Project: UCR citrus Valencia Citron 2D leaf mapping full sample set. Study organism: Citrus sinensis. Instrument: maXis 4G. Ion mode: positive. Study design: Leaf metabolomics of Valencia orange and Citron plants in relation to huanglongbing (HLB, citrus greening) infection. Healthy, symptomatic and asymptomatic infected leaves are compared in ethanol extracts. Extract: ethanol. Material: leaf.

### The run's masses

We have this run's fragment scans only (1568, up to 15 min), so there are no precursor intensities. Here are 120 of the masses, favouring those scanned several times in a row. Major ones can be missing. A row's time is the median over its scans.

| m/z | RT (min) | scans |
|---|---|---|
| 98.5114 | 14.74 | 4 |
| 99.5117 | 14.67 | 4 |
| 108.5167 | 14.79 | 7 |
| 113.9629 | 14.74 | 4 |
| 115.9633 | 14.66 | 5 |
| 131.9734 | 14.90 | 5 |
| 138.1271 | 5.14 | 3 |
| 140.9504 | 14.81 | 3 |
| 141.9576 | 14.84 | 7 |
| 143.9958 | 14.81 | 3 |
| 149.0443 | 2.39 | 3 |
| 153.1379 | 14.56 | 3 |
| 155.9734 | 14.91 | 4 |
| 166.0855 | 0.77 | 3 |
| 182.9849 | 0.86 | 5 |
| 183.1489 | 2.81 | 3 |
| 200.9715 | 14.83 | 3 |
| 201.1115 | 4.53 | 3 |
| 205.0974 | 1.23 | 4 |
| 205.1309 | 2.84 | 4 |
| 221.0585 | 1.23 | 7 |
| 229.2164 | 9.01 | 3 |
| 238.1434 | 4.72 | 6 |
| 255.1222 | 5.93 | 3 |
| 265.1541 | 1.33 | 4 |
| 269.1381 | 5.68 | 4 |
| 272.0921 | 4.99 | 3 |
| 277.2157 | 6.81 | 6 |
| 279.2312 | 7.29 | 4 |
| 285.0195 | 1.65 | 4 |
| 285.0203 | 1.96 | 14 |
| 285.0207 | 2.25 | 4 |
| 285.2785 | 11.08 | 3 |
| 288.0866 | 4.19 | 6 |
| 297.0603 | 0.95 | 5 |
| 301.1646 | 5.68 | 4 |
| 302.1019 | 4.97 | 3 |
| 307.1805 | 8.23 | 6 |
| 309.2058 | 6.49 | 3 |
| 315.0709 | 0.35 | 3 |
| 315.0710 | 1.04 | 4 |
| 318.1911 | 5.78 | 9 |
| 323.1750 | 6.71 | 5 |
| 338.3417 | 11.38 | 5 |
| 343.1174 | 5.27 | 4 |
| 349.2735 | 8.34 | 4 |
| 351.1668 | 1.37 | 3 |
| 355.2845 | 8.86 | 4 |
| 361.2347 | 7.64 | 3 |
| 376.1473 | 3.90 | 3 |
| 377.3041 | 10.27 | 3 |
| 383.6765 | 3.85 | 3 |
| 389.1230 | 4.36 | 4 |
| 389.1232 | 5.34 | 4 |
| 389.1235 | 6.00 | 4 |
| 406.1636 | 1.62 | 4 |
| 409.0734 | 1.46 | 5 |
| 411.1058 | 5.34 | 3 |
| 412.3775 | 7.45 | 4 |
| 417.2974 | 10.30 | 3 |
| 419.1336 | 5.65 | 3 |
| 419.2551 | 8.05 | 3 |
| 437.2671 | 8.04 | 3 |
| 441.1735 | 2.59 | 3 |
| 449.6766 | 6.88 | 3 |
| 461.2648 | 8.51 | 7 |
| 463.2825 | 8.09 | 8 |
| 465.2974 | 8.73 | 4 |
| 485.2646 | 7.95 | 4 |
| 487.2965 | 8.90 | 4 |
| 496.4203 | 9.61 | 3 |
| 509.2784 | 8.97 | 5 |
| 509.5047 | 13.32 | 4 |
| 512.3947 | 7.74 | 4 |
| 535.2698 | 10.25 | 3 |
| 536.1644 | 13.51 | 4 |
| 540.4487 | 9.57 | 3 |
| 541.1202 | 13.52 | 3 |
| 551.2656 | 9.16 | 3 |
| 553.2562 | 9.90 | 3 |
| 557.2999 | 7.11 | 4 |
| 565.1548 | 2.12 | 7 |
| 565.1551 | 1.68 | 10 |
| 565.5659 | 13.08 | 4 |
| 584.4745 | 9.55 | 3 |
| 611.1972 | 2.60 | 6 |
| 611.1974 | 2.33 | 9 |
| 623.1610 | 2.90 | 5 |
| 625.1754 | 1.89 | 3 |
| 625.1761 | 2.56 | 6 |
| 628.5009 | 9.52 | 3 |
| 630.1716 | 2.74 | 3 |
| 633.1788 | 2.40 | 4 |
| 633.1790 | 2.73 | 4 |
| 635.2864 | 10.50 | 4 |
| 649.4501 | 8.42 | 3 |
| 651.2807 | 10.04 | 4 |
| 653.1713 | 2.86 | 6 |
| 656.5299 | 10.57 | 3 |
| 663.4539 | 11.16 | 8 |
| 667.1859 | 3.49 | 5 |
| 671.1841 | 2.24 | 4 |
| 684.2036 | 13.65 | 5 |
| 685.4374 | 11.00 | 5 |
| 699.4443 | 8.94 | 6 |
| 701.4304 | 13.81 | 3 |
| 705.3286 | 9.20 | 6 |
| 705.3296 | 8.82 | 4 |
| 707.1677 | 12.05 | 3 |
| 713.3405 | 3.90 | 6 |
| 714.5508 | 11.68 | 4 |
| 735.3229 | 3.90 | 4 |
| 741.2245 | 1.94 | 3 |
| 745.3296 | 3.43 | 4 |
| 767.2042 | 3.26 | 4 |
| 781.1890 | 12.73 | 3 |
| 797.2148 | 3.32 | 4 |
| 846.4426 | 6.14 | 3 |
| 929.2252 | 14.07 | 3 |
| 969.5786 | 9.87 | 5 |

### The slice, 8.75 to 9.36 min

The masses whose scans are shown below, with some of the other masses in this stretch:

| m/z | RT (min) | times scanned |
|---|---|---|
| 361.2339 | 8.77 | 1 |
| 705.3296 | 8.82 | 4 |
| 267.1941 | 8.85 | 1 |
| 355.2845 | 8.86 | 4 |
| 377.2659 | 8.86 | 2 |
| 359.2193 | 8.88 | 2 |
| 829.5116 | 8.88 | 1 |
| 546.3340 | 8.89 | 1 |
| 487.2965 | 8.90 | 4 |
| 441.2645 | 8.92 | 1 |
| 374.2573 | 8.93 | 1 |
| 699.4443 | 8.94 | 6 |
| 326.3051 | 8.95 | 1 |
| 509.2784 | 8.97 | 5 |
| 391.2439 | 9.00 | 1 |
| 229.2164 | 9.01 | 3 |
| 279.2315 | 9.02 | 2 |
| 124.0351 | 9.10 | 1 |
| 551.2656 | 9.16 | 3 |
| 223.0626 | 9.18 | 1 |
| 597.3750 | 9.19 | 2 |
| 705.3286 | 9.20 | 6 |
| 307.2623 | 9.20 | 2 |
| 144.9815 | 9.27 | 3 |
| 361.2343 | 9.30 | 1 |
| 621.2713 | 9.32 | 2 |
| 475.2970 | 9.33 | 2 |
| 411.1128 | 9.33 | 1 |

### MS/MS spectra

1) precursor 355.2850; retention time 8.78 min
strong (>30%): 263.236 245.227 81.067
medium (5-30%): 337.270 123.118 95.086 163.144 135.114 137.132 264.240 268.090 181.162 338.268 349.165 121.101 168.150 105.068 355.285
Likely the lipid MG 18:2 (C21H38O4, [M+H]+).

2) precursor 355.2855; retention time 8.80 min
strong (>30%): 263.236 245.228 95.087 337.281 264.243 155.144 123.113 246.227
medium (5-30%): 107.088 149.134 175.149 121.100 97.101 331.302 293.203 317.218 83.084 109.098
A weak lead: MG 18:2, C21H38O4, [M+H]+. Some main peaks are unassigned, so the spectrum may be mixed.

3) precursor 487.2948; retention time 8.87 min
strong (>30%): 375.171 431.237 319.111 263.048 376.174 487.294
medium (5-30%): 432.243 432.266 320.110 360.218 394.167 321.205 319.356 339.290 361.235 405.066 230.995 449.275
Tentatively CC(C)(C)c1cc2c(c(C(C)(C)C)c1)OP(=O)(O)Oc1c(cc(C(C)(C)C)cc1C(C)(C)C)C2 (C29H43O4P, [M+H]+). Class: Organic phosphoric acids and derivatives.
Chance of each structure for C29H43O4P [M+H]+: 54% CC(C)(C)c1cc2c(c(C(C)(C)C)c1)OP(=O)(O)Oc1c(cc(C(C)(C)C)cc1C(C)(C)C)C2; 3% COP1(=O)Oc2c(cc(C(C)(C)C)cc2C(C)(C)C)-c2cc(C(C)(C)C)cc(C(C)(C)C)c2O1; 3% CC(C)(C)c1cc(C(C)(C)C)c2cc1Cc1cc(c(C(C)(C)C)cc1C(C)(C)C)OP(=O)(O)O2; 40% other
Annotated peaks: 375.171 C21H28O4P+ (C8H16 lost); 431.237 C25H36O4P+ (C4H8 lost); 487.294 C29H44O4P+ precursor

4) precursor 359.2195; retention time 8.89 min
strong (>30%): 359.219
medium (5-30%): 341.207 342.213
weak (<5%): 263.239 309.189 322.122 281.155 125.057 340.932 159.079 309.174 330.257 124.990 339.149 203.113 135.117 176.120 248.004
Likely formula C20H32O4 ([M+Na]+, ion C20H32NaO4+).
Annotated peaks: 125.057 C5H10NaO2+; 135.117 C10H15+; 159.079 C11H11O+; 341.207 C20H30NaO3+ (H2O lost); 359.219 C20H32NaO4+ precursor

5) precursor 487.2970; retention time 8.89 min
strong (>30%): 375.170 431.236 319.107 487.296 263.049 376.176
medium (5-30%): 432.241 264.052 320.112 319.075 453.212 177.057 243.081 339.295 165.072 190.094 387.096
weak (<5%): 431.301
Tentatively CC(C)(C)c1cc2c(c(C(C)(C)C)c1)OP(=O)(O)Oc1c(cc(C(C)(C)C)cc1C(C)(C)C)C2 (C29H43O4P, [M+H]+). Class: Organic phosphoric acids and derivatives.
Chance of each structure for C29H43O4P [M+H]+: 54% CC(C)(C)c1cc2c(c(C(C)(C)C)c1)OP(=O)(O)Oc1c(cc(C(C)(C)C)cc1C(C)(C)C)C2; 3% COP1(=O)Oc2c(cc(C(C)(C)C)cc2C(C)(C)C)-c2cc(C(C)(C)C)cc(C(C)(C)C)c2O1; 3% CC(C)(C)c1cc(C(C)(C)C)c2cc1Cc1cc(c(C(C)(C)C)cc1C(C)(C)C)OP(=O)(O)O2; 40% other
Annotated peaks: 243.081 C18H11O+; 319.107 C17H20O4P+ (C12H24 lost); 375.170 C21H28O4P+ (C8H16 lost); 431.236 C25H36O4P+ (C4H8 lost); 487.296 C29H44O4P+ precursor

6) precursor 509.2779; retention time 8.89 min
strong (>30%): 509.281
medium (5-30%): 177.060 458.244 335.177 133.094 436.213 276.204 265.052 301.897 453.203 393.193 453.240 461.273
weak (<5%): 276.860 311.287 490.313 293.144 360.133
Appears at about the same time as scan 3, and together they fit one molecule, C29H43O4P, as [M+H]+ there and [M+Na]+ here. The ion is then C29H43NaO4P+.

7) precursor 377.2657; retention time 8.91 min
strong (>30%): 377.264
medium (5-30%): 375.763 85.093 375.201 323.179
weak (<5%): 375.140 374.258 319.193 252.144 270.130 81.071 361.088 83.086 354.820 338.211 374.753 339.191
Appears at about the same time as scan 1, and the two masses fit one molecule, C21H38O4, as [M+H]+ there and [M+Na]+ here. So this ion is probably C21H38NaO4+.

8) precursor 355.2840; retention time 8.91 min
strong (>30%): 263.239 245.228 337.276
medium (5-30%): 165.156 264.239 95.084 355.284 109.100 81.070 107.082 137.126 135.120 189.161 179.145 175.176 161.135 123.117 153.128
Ion formula C21H39O4+; adduct and structure open.

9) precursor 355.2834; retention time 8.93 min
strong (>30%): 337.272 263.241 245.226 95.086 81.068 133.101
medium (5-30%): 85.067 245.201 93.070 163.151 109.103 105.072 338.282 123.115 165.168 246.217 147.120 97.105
A weak lead: MG 18:2, C21H38O4, [M+H]+.
Annotated peaks: 93.070 C7H9+; 95.086 C7H11+; 133.101 C10H13+; 245.226 C18H29+; 337.272 C21H37O3+ (H2O lost)

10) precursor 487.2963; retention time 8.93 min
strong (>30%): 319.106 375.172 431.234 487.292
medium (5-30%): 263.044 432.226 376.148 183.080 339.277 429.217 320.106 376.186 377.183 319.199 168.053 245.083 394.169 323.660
Likely formula C29H43O4P ([M+H]+, ion C29H44O4P+). Class: Organic phosphoric acids and derivatives.
Chance of each structure for C29H43O4P [M+H]+: 53% CC(C)(C)c1cc2c(c(C(C)(C)C)c1)OP(=O)(O)Oc1c(cc(C(C)(C)C)cc1C(C)(C)C)C2; 4% CC(C)(C)c1ccc2c(C(C)(C)C)c1Cc1c(C(C)(C)C)ccc(c1C(C)(C)C)OP(=O)(O)O2; 4% COP1(=O)Oc2c(cc(C(C)(C)C)cc2C(C)(C)C)-c2cc(C(C)(C)C)cc(C(C)(C)C)c2O1; 4% CC(C)(C)c1cc2c(c(C(C)(C)C)c1)Cc1c(cc(C(C)(C)C)cc1C(C)(C)C)OP(=O)(O)O2; 35% other
Annotated peaks: 183.080 C13H11O+; 263.044 C13H12O4P+; 319.106 C17H20O4P+ (C12H24 lost); 375.172 C21H28O4P+ (C8H16 lost); 429.217 C25H34O4P+ (C4H10 lost); 431.234 C25H36O4P+ (C4H8 lost); 487.292 C29H44O4P+ precursor

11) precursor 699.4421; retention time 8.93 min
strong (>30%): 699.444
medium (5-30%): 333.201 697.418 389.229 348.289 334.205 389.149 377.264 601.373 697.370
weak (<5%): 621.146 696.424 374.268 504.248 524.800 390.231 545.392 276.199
Unknown.

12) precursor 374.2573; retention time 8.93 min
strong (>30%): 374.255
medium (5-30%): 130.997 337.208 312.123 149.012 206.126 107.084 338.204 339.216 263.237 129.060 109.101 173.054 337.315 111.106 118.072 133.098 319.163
Low-mass fragments fit 173.054 C6H9N2O4+, 109.101 C8H13+.

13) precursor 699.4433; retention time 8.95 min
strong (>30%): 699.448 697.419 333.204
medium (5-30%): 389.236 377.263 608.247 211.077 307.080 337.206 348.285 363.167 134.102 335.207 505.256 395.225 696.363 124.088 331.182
No confident match or formula.

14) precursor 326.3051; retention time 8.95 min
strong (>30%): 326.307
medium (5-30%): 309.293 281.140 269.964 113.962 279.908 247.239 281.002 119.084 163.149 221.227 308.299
Tentative composition C20H40NO2+.

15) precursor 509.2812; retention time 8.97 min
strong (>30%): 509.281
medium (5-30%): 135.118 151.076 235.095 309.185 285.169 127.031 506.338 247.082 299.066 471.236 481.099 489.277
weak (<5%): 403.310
Appears at about the same time as scan 3, and the two masses fit one molecule, C29H43O4P, as [M+H]+ there and [M+Na]+ here. So this ion is probably C29H43NaO4P+.

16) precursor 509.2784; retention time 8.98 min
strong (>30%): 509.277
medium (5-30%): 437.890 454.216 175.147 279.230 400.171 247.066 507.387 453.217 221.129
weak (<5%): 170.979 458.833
Appears at about the same time as scan 3, and the two masses fit one molecule, C29H43O4P, as [M+H]+ there and [M+Na]+ here. So this ion is probably C29H43NaO4P+.

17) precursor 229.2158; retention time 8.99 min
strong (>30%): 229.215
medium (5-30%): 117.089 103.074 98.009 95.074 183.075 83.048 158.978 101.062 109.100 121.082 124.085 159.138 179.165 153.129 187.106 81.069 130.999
Likely formula C14H28O2 ([M+H]+, ion C14H29O2+).

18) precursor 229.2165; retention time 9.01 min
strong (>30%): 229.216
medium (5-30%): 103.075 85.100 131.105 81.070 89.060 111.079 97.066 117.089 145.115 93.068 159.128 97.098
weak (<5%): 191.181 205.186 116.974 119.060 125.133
Likely formula C14H28O2 ([M+H]+, ion C14H29O2+).

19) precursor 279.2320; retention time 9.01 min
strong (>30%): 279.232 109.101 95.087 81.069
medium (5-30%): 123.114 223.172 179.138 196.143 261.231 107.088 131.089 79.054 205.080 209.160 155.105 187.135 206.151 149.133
Likely formula C18H30O2 ([M+H]+, ion C18H31O2+).

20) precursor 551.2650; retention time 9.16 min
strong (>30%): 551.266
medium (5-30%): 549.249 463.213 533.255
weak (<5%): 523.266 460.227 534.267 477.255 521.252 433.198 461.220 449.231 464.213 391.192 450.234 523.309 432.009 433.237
Mass differences fit H2O to 533.255, CO to 523.266, CH2O to 521.252. Ranked ion formulas (unconfirmed): C33H35N4O4+, score 0.19.

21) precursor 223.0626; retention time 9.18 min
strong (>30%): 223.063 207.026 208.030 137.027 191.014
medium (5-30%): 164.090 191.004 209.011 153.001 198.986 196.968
Likely siloxane background ion. This scan alone may not settle the call.

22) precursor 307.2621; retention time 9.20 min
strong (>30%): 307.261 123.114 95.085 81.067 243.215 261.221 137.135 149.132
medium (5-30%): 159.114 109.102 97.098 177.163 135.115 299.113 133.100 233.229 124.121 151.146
Ion formula C20H35O2+; adduct and structure open. This scan alone may not settle the call. Some main peaks are unassigned, so the spectrum may be mixed.

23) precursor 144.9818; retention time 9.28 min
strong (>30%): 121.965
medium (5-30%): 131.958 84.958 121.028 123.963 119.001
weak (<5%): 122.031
Likely inorganic or metal-containing ion.

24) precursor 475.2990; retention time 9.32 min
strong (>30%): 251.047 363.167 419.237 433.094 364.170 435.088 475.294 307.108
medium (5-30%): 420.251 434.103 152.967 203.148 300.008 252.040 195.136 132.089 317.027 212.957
Ion formula C28H44O4P+; adduct and structure open. This scan alone may not settle the call. Some main peaks are unassigned, so the spectrum may be mixed.

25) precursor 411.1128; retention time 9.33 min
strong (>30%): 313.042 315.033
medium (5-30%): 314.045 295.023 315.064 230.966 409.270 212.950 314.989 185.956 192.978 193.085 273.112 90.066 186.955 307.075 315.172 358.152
Ion formula C21H25Cl2O4+; adduct and structure open.

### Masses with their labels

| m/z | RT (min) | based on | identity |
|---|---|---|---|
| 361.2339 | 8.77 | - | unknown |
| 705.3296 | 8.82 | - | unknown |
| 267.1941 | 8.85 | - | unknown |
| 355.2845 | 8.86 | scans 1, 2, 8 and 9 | likely MG 18:2, C21H38O4 [M+H]+ |
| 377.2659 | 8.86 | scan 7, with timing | probably [M+Na]+ of the molecule that gives 355.2845 (likely MG 18:2) |
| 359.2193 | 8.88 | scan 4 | probably C20H32O4 [M+Na]+ |
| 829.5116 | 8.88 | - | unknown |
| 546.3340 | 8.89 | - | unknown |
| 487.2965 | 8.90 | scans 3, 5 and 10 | tentatively CC(C)(C)c1cc2c(c(C(C)(C)C)c1)OP(=O)(O)Oc1c(cc(C(C)(C)C)cc1C(C)(C)C)C2, C29H43O4P [M+H]+, usually a lab contaminant |
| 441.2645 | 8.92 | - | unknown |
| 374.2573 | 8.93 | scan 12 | unknown |
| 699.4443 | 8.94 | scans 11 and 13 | unknown |
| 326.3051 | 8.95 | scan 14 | tentatively C20H40NO2+ |
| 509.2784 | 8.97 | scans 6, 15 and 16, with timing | probably [M+Na]+ of the molecule that gives 487.2965 (C29H43O4P), usually a lab contaminant |
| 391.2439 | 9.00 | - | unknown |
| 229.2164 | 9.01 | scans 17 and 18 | probably C14H28O2 [M+H]+ |
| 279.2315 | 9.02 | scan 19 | probably C18H30O2 [M+H]+ |
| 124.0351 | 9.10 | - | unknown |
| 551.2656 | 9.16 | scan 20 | unknown |
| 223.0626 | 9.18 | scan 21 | probably a siloxane background ion |
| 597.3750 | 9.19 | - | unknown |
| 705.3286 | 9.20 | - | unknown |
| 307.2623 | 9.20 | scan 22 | probably C20H35O2+ (the spectrum may be mixed) |
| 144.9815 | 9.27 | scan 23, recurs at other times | probably an inorganic or metal-containing ion (perhaps background, or a peak's tail) |
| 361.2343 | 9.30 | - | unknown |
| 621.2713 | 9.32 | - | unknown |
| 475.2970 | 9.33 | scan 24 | probably C28H44O4P+ (the spectrum may be mixed) |
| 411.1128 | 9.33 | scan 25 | probably C21H25Cl2O4+ |

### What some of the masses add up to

- At 8.86 min, 2 masses probably come from one molecule, likely MG 18:2 (C21H38O4): 355.2845 [M+H]+ and 377.2659 [M+Na]+.
- At 8.90 min, 2 masses probably come from one molecule, tentatively CC(C)(C)c1cc2c(c(C(C)(C)C)c1)OP(=O)(O)Oc1c(cc(C(C)(C)C)cc1C(C)(C)C)C2 (C29H43O4P), usually a lab contaminant: 487.2965 [M+H]+ and 509.2784 [M+Na]+.